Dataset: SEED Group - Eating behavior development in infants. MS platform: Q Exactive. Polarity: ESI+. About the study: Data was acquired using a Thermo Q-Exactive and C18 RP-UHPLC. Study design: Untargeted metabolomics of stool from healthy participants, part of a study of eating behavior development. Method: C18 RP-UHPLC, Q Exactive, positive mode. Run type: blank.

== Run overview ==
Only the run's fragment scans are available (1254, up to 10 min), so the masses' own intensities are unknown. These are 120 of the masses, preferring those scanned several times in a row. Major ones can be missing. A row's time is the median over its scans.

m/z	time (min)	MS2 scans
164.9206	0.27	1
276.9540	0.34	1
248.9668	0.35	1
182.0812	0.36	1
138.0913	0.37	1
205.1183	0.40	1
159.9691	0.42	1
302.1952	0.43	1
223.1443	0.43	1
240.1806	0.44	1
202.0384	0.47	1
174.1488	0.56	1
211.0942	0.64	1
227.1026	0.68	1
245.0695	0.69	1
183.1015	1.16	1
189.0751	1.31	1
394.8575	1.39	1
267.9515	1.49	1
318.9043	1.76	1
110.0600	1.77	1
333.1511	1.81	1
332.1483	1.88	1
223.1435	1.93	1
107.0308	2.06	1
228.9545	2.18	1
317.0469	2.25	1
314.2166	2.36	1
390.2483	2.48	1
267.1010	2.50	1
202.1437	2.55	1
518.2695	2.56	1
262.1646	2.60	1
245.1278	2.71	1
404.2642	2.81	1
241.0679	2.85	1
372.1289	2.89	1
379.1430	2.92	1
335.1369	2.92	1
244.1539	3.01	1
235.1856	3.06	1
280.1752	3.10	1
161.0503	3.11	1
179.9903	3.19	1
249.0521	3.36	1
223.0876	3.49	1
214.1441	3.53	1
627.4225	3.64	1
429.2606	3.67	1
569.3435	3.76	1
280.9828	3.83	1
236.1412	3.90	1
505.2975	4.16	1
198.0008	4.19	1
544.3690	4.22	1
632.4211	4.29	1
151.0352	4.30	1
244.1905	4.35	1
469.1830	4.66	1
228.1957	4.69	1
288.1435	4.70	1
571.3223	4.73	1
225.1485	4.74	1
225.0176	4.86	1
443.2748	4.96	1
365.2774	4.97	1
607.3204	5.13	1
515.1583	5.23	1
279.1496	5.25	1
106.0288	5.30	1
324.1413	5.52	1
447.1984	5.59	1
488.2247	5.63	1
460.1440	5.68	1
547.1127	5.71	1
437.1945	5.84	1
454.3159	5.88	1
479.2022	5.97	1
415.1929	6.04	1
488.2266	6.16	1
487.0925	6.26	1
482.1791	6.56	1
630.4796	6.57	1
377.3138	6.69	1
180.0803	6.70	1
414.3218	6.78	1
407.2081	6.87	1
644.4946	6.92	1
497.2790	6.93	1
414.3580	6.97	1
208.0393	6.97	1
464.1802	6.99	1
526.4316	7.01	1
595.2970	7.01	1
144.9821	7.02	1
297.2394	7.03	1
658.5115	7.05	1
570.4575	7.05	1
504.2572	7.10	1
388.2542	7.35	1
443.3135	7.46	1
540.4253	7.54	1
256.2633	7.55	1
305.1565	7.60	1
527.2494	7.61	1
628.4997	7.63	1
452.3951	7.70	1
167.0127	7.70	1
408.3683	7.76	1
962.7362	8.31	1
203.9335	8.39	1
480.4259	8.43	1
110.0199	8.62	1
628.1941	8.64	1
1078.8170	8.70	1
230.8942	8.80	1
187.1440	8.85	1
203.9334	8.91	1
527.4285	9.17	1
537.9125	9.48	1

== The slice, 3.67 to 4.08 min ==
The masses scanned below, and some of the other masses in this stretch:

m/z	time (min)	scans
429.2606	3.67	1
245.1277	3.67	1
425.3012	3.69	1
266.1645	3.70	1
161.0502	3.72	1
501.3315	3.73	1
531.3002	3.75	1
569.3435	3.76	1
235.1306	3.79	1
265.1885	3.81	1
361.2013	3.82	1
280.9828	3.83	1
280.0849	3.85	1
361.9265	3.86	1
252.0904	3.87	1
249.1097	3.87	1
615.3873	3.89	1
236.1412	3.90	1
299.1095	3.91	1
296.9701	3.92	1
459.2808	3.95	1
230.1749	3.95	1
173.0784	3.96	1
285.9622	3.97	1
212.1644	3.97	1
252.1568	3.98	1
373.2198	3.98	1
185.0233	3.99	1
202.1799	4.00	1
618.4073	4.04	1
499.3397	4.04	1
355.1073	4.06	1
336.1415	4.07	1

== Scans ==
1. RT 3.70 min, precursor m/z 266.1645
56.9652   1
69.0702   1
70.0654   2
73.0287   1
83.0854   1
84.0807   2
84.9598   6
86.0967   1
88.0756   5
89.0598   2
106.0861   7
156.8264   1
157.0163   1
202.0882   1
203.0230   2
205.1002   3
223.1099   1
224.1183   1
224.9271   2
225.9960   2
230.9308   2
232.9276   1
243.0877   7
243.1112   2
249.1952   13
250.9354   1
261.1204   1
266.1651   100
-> Precursor loses C3H6 to 224.1183. By mass alone: 106.0861 C4H12NO2+, 89.0598 C4H9O2+, 88.0756 C4H10NO+, 84.0807 C5H10N+, 70.0654 C4H8N+. Commonly read as 84.0807 (lysine or pipecolate immonium), though other structures fit.

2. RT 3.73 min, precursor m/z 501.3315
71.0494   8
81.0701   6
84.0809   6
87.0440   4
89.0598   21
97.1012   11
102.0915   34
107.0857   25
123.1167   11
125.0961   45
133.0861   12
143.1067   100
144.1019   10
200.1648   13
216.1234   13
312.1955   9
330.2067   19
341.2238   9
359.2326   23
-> Tentative composition C29H45N2O5+.

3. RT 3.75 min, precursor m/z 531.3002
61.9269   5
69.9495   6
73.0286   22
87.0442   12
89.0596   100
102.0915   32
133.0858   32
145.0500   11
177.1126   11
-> Tentative composition C23H47O13+.
Possible structures for C23H46O13 [M+H]+ (probability): O=C(O)CCOCCOCCOCCOCCOCCOCCOCCOCCOCCOCCO: 0.11; O=COCCOCCOCCOCCOCCOCCOCCOCCOCCOCCOCCO (in silico): 0.07; COC(=O)COCCOCCOCCOCCOCCOCCOCCOCCOCCOCCO: 0.06; other: 0.76

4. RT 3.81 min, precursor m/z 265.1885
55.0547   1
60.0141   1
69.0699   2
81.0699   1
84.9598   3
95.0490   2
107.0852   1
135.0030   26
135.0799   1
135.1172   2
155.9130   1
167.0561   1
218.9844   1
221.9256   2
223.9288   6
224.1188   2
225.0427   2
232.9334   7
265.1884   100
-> By mass alone: 69.0699 C5H9+, 55.0547 C4H7+.

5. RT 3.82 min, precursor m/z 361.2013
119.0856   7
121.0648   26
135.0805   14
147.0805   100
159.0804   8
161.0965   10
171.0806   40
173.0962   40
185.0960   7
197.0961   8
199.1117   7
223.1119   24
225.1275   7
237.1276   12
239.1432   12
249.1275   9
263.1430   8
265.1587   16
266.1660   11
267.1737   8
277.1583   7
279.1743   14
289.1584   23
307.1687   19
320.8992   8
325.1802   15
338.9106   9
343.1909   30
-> Ion C21H29O5+, likely [M+H]+ of C21H28O5; structure open.
Possible structures for C21H28O5 [M+H]+ (probability): prednisolone, CC12C=CC(=O)C=C1CCC1C2C(O)CC2(C)C1CCC2(O)C(=O)CO: 0.23; CC12C=CC(=O)C=C1C(O)CC1C2CCC2(C)C1CCC2(O)C(=O)CO: 0.04; CC12C=CC(=O)C=C1CCC1C2CCC2(C)C(O)(C(=O)CO)CCC12O: 0.03; other: 0.70

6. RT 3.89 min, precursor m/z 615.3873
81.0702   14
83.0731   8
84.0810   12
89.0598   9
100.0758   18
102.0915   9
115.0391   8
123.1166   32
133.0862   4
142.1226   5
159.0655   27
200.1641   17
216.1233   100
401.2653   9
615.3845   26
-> By mass alone: 123.1166 C9H15+, 100.0758 C5H10NO+, 89.0598 C4H9O2+, 84.0810 C5H10N+, 81.0702 C6H9+. Tentative formulas, best first: C31H55N2O10+ 0.11.

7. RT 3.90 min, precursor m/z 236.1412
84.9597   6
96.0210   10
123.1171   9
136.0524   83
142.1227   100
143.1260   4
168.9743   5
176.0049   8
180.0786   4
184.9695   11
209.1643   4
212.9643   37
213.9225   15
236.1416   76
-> Tentative composition C11H23ClNO2+. A better scan would help confirm this.
Possible structures for C11H22ClNO2 [M+H]+ (probability): CC1(C)CC(O)CC(C)(C)N1OCCCl (in silico): 0.12; other: 0.88

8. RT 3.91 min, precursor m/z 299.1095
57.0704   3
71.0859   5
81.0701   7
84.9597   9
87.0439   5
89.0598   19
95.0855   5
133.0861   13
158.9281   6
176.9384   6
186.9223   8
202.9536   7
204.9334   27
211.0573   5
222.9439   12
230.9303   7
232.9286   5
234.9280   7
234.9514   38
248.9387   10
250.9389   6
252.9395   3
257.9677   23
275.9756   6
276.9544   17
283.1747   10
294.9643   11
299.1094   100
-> Tentative composition C12H20NaO7+. This ion alone may not settle the call.

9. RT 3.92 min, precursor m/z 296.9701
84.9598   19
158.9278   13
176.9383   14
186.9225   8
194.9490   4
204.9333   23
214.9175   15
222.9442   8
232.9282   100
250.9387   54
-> Reads as inorganic or metal-containing ion.

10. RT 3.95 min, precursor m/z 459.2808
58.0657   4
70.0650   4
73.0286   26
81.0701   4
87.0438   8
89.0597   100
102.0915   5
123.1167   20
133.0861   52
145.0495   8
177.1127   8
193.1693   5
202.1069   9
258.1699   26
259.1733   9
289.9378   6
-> Assigned product ions: 177.1127 C8H17O4+, 133.0861 C6H13O3+, 123.1167 C9H15+, 89.0597 C4H9O2+, 87.0438 C4H7O2+, 73.0286 C3H5O2+. Likely decaethylene glycol, OCCOCCOCCOCCOCCOCCOCCOCCOCCOCCO (C20H42O11, [M+H]+). Likely class: Organooxygen compounds.
Possible structures for C20H42O11 [M+H]+ (probability): decaethylene glycol, OCCOCCOCCOCCOCCOCCOCCOCCOCCOCCO: 0.87; other: 0.13

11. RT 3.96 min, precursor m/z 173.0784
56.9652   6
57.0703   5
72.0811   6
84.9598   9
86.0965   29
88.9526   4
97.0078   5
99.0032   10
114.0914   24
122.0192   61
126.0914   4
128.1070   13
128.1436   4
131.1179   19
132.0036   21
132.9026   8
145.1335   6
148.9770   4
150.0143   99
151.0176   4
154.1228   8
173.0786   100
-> No annotation.

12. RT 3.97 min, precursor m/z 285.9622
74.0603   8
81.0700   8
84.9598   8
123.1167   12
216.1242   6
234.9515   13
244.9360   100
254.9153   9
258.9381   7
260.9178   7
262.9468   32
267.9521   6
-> Reads as inorganic or metal-containing ion.

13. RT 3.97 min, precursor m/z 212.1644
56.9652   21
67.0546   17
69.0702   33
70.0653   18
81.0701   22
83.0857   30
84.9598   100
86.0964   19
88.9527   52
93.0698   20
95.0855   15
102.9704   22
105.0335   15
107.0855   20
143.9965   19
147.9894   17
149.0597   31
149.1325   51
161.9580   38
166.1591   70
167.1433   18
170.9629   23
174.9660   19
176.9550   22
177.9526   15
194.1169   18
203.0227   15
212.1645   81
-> Precursor loses CH3NO to 167.1433, CH2O2 to 166.1591. Assigned ions: 166.1591 C11H20N+, 149.1325 C11H17+, 107.0855 C8H11+, 83.0857 C6H11+, 81.0701 C6H9+, 69.0702 C5H9+. Tentative composition C12H22NO2+.

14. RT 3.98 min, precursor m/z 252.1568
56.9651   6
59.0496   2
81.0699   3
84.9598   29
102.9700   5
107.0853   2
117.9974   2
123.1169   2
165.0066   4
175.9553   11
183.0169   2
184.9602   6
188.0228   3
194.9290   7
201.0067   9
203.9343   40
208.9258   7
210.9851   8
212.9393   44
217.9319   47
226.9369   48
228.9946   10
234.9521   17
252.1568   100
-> Tentative composition C12H23NNaO3+. This ion alone may not settle the call. Some main peaks are unassigned, so the spectrum may be mixed.

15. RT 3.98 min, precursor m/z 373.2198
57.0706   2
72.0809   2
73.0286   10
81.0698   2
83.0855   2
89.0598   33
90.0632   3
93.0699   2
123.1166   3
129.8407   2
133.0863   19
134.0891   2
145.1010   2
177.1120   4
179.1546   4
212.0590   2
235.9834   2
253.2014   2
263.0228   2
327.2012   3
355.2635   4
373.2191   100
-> By mass alone: 133.0863 C6H13O3+, 123.1166 C9H15+, 89.0598 C4H9O2+, 73.0286 C3H5O2+, 72.0809 C4H10N+. Commonly read as 133.0863 (polyethylene glycol unit), 89.0598 (polyethylene glycol unit), though other structures fit.

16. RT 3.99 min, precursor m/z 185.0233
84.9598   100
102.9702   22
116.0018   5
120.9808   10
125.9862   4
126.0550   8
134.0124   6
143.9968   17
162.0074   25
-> Probably not a sample metabolite as such: calcium adduct ion, CaC5H9N2O3+.

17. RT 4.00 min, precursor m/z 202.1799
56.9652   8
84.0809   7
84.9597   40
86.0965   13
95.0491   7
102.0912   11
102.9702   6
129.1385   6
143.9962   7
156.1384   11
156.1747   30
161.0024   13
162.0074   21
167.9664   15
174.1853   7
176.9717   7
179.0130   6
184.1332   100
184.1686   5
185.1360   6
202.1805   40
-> Precursor loses CH2O2 to 156.1747, C2H6O to 156.1384. Ion C11H24NO2+, likely [M+H]+ of C11H23NO2; structure open. Some main peaks are unassigned, so the spectrum may be mixed.

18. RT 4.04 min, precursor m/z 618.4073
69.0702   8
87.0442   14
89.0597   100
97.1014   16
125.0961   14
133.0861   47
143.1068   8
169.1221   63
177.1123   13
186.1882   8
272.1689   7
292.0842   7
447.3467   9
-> Peaks explained: 169.1221 C10H17O2+, 133.0861 C6H13O3+, 97.1014 C7H13+, 89.0597 C4H9O2+. Ion C28H60NO13+, likely [M+NH4]+ of C28H56O13; structure open.

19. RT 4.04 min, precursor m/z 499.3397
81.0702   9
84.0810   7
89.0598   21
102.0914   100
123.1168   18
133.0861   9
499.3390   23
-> By mass alone: 133.0861 C6H13O3+, 123.1168 C9H15+, 102.0914 C5H12NO+, 89.0598 C4H9O2+, 81.0702 C6H9+. Commonly read as 89.0598 (polyethylene glycol unit), though other structures fit.

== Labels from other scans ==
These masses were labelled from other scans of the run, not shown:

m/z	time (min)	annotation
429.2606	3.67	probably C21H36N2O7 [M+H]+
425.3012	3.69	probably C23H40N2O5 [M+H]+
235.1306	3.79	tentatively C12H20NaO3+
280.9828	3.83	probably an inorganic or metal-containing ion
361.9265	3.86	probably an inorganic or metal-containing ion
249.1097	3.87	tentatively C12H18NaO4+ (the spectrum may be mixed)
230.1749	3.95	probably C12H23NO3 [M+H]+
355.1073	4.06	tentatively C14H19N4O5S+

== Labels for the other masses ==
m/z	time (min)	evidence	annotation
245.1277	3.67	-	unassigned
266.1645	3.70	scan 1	unassigned
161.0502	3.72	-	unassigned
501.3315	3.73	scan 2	tentatively C29H45N2O5+
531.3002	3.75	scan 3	tentatively C23H47O13+
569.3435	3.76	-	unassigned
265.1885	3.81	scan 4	unassigned
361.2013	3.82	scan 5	probably C21H28O5 [M+H]+
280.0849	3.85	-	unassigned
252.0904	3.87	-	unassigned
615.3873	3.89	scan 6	unassigned
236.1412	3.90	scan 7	tentatively C11H23ClNO2+
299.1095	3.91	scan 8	tentatively C12H20NaO7+
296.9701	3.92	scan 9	probably an inorganic or metal-containing ion
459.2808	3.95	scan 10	likely decaethylene glycol, C20H42O11 [M+H]+, usually a lab contaminant
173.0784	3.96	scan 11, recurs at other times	unassigned (perhaps background, or a peak's tail)
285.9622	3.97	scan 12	probably an inorganic or metal-containing ion
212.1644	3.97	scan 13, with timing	probably [M+H-H2O]+ of the molecule that gives 230.1749 (C12H23NO3)
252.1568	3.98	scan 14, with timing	probably [M+Na]+ of the molecule that gives 230.1749 (C12H23NO3)
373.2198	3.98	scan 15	unassigned
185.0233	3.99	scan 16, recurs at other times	probably a calcium adduct ion (perhaps background, or a peak's tail)
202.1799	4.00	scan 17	probably C11H23NO2 [M+H]+ (the spectrum may be mixed)
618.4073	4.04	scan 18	probably C28H56O13 [M+NH4]+
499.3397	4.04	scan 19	unassigned
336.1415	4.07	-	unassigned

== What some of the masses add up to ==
- At 3.95 min, 3 masses probably come from one molecule, C12H23NO3: 230.1749 [M+H]+, 252.1568 [M+Na]+ and 212.1644 [M+H-H2O]+.